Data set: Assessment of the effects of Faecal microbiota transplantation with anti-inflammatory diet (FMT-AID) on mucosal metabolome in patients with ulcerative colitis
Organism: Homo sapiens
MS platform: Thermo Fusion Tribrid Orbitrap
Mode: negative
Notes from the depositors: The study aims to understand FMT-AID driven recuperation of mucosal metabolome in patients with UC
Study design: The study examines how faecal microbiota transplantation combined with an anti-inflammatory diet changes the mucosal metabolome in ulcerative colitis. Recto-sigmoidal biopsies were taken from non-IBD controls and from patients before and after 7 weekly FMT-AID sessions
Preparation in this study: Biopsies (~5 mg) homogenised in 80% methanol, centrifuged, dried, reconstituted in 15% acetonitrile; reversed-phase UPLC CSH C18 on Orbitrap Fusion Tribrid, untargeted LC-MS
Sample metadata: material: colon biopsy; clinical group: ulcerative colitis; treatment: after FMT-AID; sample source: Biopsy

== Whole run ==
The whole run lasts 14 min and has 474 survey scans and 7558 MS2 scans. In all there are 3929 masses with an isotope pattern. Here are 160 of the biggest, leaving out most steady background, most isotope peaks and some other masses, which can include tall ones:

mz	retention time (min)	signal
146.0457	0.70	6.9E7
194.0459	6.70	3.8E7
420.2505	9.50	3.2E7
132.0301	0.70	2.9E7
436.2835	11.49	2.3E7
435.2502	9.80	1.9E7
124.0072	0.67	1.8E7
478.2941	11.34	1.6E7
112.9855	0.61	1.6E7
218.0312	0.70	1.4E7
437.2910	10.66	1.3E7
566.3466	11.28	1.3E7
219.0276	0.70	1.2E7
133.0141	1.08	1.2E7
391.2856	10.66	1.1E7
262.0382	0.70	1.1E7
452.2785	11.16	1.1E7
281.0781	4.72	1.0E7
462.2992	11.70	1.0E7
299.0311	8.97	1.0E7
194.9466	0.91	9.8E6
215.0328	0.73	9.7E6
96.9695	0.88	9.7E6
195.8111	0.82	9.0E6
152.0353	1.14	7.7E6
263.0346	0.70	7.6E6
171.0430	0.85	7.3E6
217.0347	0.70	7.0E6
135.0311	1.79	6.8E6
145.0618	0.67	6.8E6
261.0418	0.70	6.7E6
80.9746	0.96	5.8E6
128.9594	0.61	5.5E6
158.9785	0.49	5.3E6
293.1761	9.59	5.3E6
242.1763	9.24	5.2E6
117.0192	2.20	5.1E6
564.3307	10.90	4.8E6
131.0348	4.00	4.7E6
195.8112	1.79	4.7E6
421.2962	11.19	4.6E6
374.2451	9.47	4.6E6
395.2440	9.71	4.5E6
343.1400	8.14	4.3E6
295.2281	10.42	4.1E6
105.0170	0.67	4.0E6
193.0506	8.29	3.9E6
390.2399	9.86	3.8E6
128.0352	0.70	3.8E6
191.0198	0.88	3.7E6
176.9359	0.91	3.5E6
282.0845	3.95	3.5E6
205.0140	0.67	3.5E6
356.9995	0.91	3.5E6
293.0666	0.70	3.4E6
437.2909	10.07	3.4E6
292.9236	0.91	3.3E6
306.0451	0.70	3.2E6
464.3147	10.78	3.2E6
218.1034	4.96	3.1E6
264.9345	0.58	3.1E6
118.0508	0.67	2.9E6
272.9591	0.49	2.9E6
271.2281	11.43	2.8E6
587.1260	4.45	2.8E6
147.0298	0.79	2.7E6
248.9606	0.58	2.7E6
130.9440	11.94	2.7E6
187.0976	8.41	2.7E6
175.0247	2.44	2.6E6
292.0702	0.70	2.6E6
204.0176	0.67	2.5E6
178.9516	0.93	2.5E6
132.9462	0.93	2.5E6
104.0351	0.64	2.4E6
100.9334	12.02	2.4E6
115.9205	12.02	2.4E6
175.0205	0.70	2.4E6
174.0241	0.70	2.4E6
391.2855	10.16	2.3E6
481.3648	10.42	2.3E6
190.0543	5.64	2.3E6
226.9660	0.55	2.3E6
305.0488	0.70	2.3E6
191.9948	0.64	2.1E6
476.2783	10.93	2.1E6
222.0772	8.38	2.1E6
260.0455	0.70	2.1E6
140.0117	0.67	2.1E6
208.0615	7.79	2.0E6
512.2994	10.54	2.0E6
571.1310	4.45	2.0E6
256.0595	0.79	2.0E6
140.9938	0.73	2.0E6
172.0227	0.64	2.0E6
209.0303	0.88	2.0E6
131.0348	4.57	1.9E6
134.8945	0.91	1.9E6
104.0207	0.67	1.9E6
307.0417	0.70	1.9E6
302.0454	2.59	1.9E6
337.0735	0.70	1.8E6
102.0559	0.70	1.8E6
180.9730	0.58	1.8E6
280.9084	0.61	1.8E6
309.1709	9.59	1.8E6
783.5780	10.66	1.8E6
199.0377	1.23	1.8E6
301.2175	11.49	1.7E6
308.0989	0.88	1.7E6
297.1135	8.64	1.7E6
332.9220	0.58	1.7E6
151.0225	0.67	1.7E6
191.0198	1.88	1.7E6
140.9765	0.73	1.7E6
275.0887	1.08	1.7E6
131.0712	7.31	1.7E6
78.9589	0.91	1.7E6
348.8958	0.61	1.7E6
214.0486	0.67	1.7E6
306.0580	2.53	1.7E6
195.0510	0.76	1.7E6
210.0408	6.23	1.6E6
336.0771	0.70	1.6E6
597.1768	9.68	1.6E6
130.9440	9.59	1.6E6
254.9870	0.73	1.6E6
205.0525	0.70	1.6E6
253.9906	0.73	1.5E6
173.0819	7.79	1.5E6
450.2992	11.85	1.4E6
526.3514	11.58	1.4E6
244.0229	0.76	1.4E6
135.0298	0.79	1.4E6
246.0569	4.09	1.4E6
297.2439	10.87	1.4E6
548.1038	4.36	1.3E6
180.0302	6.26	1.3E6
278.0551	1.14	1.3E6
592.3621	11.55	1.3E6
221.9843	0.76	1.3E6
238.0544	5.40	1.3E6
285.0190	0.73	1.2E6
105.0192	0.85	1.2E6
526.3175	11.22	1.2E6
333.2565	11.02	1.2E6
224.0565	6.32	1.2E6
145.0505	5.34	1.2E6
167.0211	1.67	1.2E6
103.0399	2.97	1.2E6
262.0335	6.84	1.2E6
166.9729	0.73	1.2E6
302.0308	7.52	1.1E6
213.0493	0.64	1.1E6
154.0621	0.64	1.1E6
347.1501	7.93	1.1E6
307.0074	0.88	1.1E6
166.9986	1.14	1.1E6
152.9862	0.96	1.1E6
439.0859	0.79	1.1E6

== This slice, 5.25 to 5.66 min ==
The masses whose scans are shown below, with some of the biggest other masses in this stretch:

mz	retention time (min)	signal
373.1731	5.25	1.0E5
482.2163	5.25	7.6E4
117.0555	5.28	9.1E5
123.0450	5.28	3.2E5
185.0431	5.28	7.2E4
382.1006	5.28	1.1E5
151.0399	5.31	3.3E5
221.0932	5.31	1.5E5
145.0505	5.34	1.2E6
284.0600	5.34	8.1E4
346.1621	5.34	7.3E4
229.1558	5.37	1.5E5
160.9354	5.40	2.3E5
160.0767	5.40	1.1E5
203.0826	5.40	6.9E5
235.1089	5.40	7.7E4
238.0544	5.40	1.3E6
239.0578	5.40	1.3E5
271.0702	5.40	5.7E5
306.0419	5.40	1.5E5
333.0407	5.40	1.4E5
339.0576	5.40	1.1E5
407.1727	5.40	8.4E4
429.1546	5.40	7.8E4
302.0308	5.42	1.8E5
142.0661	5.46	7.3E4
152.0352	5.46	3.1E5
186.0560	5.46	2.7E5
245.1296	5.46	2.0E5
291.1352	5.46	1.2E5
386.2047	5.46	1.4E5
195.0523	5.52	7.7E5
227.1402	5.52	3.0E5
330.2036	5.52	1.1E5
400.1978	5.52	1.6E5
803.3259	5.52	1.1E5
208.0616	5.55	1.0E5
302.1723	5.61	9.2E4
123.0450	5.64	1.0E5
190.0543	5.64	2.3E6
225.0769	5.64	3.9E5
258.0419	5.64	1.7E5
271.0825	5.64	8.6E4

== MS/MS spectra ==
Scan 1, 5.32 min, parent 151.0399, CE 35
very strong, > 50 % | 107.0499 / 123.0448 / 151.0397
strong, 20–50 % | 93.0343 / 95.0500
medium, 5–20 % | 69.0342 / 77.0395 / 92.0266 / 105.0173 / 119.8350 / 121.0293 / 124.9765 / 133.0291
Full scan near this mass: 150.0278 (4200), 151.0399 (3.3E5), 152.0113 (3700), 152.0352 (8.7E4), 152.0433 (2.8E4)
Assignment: Ion C8H7O3-, likely [M-H]- of C8H8O3; structure open. Estimated probability 0.97.
Peak formulas, by exact mass:
- 151.0397 = C8H7O3- precursor
- 133.0291 = C8H5O2-
- 123.0448 = C7H7O2-
- 121.0293 = C7H5O2-
- 107.0499 = C7H7O-
- 95.0500 = C6H7O-
- 93.0343 = C6H5O-
- 92.0266 = C6H4O-•
- 77.0395 = C6H5-
- 69.0342 = C4H5O-
Chance of each structure for C8H8O3 [M-H]-:
- O=C(c1ccccc1)C(O)O: 13%
- 2,3-dihydro-1-benzofuran-2,3-diol, OC1Oc2ccccc2C1O: 6%
- 3H-2-benzofuran-1,1-diol, OC1(O)OCc2ccccc21: 5%
- something else: 76%

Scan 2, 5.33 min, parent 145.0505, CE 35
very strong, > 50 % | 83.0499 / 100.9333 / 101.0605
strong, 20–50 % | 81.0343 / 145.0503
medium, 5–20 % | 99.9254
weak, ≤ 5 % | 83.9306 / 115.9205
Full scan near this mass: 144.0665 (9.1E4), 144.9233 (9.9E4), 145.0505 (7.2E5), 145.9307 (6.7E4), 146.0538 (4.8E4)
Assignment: Ion formula C6H9O4-; adduct and structure open. Estimated probability 1.00. Class: Fatty Acyls.
Peak formulas, by exact mass:
- 145.0503 = C6H9O4- precursor
- 101.0605 = C5H9O2-
- 83.0499 = C5H7O-
- 81.0343 = C5H5O-

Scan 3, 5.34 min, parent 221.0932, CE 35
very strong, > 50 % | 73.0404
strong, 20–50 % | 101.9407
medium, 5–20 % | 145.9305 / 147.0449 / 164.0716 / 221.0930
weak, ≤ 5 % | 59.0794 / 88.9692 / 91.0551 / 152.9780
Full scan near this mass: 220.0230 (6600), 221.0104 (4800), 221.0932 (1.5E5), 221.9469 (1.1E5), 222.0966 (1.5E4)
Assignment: Glycyl-phenylalanine, NCC(=O)NC(Cc1ccccc1)C(=O)O or a close isomer (C11H14N2O3, [M-H]-). Estimated probability 0.90. Class: Carboxylic acids and derivatives.
Peak formulas, by exact mass:
- 221.0930 = C11H13N2O3- precursor
- 164.0716 = C9H10NO2-
- 147.0449 = C9H7O2-
- 91.0551 = C7H7-
- 73.0404 = C2H5N2O-

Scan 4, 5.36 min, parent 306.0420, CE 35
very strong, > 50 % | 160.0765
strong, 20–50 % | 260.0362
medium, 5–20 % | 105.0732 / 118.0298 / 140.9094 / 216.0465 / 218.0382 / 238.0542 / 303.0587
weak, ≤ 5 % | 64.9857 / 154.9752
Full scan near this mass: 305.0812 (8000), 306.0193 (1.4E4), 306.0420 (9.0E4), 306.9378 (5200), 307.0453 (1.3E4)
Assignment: Ion formula C12H13NNaO5S-; adduct and structure open. Another ion of the same compound would help confirm this. Estimated probability 0.97.
Peak formulas, by exact mass:
- 260.0362 = C11H11NNaO3S-
- 238.0542 = C11H12NO3S-
- 216.0465 = C10H11NNaOS-
- 160.0765 = C10H10NO-
- 118.0298 = C7H4NO-

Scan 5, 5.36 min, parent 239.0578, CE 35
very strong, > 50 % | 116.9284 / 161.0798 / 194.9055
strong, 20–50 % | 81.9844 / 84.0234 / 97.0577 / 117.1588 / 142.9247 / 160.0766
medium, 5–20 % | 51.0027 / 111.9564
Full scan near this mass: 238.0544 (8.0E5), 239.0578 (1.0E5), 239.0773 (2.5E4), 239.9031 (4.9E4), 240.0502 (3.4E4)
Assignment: Ion formula C11H12NO3S-; adduct and structure open. What was isolated is the M+1 isotope of that ion.

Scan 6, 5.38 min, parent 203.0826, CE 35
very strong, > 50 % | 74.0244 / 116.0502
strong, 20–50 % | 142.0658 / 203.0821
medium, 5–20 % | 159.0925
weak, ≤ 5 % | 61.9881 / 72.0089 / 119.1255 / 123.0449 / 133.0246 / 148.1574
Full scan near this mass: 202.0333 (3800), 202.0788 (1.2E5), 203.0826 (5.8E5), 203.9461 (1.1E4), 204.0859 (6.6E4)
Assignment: Putatively Tryptophan (C11H12N2O2, [M-H]-): NC(Cc1c[nH]c2ccccc12)C(=O)O. Compound class: Organoheterocyclic compounds / Indoles and derivatives.
Peak formulas, by exact mass:
- 203.0821 = C11H11N2O2- precursor
- 159.0925 = C10H11N2-
- 142.0658 = C10H8N-
- 116.0502 = C8H6N-
- 74.0244 = C2H4NO2- glycinate
- 72.0089 = C2H2NO2-

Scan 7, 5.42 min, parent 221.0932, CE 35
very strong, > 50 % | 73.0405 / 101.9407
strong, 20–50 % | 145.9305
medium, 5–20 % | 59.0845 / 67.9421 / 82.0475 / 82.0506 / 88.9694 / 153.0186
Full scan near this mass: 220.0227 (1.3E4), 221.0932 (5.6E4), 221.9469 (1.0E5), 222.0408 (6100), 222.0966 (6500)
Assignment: Ion formula C11H13N2O3-; adduct and structure open. A better scan would help confirm this. Much of the strong signal is not assigned to this ion.

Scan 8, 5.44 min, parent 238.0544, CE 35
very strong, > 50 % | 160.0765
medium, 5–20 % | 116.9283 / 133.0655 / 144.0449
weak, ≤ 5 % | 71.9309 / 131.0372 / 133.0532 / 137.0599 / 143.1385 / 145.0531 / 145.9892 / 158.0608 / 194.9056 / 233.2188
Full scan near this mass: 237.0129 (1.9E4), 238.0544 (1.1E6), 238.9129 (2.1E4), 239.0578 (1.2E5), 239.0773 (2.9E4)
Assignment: Ion C11H12NO3S-, likely [M-H]- of C11H13NO3S; structure open. Estimated probability 0.98.
Peak formulas, by exact mass:
- 160.0765 = C10H10NO-
- 158.0608 = C10H8NO-
- 144.0449 = C9H6NO-
- 133.0655 = C9H9O-

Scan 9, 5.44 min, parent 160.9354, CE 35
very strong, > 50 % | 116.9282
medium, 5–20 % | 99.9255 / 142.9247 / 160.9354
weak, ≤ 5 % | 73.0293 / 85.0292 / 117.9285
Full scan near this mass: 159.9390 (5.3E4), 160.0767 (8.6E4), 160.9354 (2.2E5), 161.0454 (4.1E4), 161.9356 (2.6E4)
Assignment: Likely inorganic or metal-containing ion. Estimated probability 0.80.

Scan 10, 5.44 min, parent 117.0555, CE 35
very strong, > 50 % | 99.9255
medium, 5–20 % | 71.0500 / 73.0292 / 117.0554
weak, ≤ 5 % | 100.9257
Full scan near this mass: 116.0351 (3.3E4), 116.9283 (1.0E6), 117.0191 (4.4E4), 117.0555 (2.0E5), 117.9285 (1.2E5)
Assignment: Ion formula C5H9O3-; adduct and structure open. A better scan would help confirm this. Much of the strong signal is not assigned to this ion. The spectrum may be mixed.

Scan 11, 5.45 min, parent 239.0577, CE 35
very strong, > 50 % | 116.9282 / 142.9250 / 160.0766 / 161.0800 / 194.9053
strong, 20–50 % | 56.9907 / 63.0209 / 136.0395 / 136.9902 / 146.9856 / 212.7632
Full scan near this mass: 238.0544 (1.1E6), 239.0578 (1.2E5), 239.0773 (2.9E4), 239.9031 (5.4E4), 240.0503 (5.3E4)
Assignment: Ion formula C11H12NO3S-; adduct and structure open. What was isolated is the M+1 isotope of that ion.

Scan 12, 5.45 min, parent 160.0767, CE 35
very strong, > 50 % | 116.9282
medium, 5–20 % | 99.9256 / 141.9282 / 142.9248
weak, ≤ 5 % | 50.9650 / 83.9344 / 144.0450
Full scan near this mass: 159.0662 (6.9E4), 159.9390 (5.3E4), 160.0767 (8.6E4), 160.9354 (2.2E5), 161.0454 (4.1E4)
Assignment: Elutes with scan 8, which has this ion among its fragments, so it may be a piece formed before the scan. Without that clue: Tentative composition C10H10NO-. Another ion of the same compound would help confirm this. Much of the strong signal is not assigned to this ion.

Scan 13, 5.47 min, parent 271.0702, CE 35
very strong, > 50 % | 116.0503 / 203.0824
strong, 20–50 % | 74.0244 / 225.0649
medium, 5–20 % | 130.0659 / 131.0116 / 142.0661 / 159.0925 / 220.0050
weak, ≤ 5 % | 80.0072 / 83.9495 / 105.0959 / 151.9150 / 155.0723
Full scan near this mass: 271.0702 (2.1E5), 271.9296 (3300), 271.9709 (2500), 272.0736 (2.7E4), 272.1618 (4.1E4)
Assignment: Appears at about the same time as scan 6, and the two masses fit one molecule, C11H12N2O2, as [M-H]- there and [M-H+HCOONa]- here. So this ion is probably C12H12N2NaO4-.
Peak formulas, by exact mass:
- 225.0649 = C11H10N2NaO2-
- 203.0824 = C11H11N2O2-
- 159.0925 = C10H11N2-
- 142.0661 = C10H8N-
- 131.0116 = C6H4NaO2-
- 130.0659 = C9H8N-
- 116.0503 = C8H6N-
- 74.0244 = C2H4NO2-

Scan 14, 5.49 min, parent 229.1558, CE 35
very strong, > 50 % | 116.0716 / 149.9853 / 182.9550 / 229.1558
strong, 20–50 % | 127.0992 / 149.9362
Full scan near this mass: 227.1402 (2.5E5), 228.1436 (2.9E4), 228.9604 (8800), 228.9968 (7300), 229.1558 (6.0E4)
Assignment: Tentative composition C11H21N2O3-. A better scan would help confirm this. Much of the strong signal is not assigned to this ion.

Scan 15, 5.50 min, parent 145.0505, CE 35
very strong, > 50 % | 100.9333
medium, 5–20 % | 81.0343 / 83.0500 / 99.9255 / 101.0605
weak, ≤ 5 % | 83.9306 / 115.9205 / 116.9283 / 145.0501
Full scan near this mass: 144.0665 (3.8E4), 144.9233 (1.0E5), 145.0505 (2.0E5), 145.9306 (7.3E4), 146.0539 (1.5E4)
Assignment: Ion formula C6H9O4-; adduct and structure open. Much of the strong signal is not assigned to this ion.

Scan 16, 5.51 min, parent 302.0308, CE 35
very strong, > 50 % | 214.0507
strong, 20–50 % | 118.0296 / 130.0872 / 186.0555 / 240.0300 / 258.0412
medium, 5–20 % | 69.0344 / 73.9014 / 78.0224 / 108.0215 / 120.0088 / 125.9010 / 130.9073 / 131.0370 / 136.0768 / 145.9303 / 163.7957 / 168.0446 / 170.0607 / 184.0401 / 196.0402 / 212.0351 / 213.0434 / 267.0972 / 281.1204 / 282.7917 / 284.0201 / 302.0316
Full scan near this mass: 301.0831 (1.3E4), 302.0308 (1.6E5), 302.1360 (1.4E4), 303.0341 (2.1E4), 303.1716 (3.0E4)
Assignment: Ion C14H8NO7-, likely [M-H]- of C14H9NO7; structure open. Estimated probability 0.96.
Peak formulas, by exact mass:
- 302.0316 = C14H8NO7- precursor
- 258.0412 = C13H8NO5-
- 214.0507 = C12H8NO3-
- 213.0434 = C12H7NO3-•
- 186.0555 = C11H8NO2-
- 184.0401 = C11H6NO2-
- 170.0607 = C11H8NO-
- 168.0446 = C11H6NO-
- 118.0296 = C7H4NO-
- 108.0215 = C6H4O2-•

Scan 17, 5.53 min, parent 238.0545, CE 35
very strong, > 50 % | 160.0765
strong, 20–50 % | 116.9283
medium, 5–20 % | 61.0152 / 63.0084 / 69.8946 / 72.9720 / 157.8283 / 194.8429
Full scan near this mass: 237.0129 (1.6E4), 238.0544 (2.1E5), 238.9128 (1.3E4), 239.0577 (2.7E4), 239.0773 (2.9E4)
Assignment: Tentative composition C11H12NO3S-. Estimated probability 0.51.
Peak formulas, by exact mass:
- 160.0765 = C10H10NO-
- 63.0084 = CH3O3-
Chance of each structure for C11H13NO3S [M-H]-:
- COc1cccc(C2NC(C(=O)O)CS2)c1: 12%
- something else: 88%

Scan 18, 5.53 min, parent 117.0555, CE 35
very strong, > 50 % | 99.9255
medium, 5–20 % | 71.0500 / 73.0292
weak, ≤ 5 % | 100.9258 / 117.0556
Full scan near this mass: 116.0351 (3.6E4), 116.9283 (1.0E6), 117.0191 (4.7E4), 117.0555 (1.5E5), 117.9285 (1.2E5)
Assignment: Ion formula C5H9O3-; adduct and structure open. A better scan would help confirm this. Much of the strong signal is not assigned to this ion. The spectrum may be mixed.

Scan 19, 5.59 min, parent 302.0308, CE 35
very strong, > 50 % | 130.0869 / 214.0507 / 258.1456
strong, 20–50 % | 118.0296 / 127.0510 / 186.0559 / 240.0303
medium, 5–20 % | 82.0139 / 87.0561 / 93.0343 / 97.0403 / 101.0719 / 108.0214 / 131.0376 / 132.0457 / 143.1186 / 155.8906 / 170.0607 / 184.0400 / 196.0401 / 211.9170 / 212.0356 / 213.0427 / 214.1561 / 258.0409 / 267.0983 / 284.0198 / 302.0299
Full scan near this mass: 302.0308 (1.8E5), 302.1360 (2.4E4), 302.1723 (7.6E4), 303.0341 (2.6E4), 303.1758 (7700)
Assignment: Ion formula C14H8NO7-; adduct and structure open. Estimated probability 0.91.
Peak formulas, by exact mass:
- 302.0299 = C14H8NO7- precursor
- 258.0409 = C13H8NO5-
- 214.0507 = C12H8NO3-
- 213.0427 = C12H7NO3-•
- 186.0559 = C11H8NO2-
- 184.0400 = C11H6NO2-
- 170.0607 = C11H8NO-
- 118.0296 = C7H4NO-

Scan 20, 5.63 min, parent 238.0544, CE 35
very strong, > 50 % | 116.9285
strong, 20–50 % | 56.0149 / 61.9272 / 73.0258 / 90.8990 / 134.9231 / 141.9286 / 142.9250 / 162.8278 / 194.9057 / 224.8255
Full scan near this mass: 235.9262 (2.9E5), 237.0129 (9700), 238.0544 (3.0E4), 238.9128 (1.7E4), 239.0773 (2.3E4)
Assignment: Ion formula C11H12NO3S-; adduct and structure open. A better scan would help confirm this. Much of the strong signal is not assigned to this ion.

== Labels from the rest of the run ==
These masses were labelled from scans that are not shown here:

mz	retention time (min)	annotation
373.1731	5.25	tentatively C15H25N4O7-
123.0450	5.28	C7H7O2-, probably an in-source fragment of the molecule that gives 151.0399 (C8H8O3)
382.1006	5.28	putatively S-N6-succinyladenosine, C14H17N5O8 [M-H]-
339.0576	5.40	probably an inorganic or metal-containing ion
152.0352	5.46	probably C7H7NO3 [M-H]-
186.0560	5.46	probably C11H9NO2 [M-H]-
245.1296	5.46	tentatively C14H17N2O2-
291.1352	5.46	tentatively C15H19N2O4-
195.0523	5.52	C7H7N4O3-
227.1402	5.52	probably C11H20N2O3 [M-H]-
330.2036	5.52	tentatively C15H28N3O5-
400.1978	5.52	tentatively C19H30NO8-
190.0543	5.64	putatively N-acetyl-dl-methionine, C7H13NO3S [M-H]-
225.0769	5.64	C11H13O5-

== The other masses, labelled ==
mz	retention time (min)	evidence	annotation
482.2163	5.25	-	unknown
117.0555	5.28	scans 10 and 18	probably C5H9O3- (the spectrum may be mixed)
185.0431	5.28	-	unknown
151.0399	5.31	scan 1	probably C8H8O3 [M-H]-
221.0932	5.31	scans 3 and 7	Glycyl-phenylalanine or an isomer, C11H14N2O3 [M-H]-
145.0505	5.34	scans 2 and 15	C6H9O4-
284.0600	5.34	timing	probably [M+HCOO]- of the molecule that gives 238.0544 (C11H13NO3S)
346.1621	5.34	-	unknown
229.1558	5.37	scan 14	tentatively C11H21N2O3- (the spectrum may be mixed)
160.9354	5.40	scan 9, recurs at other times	probably an inorganic or metal-containing ion (perhaps background, or a peak's tail)
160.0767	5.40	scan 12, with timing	C10H10NO-, probably an in-source fragment of the molecule that gives 238.0544 (C11H13NO3S)
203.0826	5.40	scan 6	putatively Tryptophan, C11H12N2O2 [M-H]-
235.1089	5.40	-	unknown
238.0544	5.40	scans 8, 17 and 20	probably C11H13NO3S [M-H]-
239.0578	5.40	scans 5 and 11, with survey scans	probably an isotope peak of 238.0544
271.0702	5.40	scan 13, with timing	probably [M-H+HCOONa]- of the molecule that gives 203.0826 (putatively Tryptophan)
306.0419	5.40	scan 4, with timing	probably [M-H+HCOONa]- of the molecule that gives 238.0544 (C11H13NO3S)
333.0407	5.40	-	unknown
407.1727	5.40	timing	probably [2M-H]- of the molecule that gives 203.0826 (putatively Tryptophan)
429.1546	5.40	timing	probably [2M+Na-2H]- of the molecule that gives 203.0826 (putatively Tryptophan)
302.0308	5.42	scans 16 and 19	probably C14H9NO7 [M-H]-
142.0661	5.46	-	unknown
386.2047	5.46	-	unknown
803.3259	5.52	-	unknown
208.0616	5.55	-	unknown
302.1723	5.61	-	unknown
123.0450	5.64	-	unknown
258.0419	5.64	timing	probably [M-H+HCOONa]- of the molecule that gives 190.0543 (putatively N-acetyl-dl-methionine)
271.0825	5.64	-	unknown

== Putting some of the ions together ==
- At 5.31 min, 2 masses probably come from one molecule, C8H8O3: 151.0399 [M-H]- and 123.0450 fragment.
- At 5.40 min, 4 masses probably come from one molecule, putatively Tryptophan (C11H12N2O2): 203.0826 [M-H]-, 271.0702 [M-H+HCOONa]-, 407.1727 [2M-H]- and 429.1546 [2M+Na-2H]-.
- At 5.40 min, 4 masses probably come from one molecule, C11H13NO3S: 238.0544 [M-H]-, 284.0600 [M+HCOO]-, 306.0419 [M-H+HCOONa]- and 160.0767 fragment.
- At 5.64 min, 2 masses probably come from one molecule, putatively N-acetyl-dl-methionine (C7H13NO3S): 190.0543 [M-H]- and 258.0419 [M-H+HCOONa]-.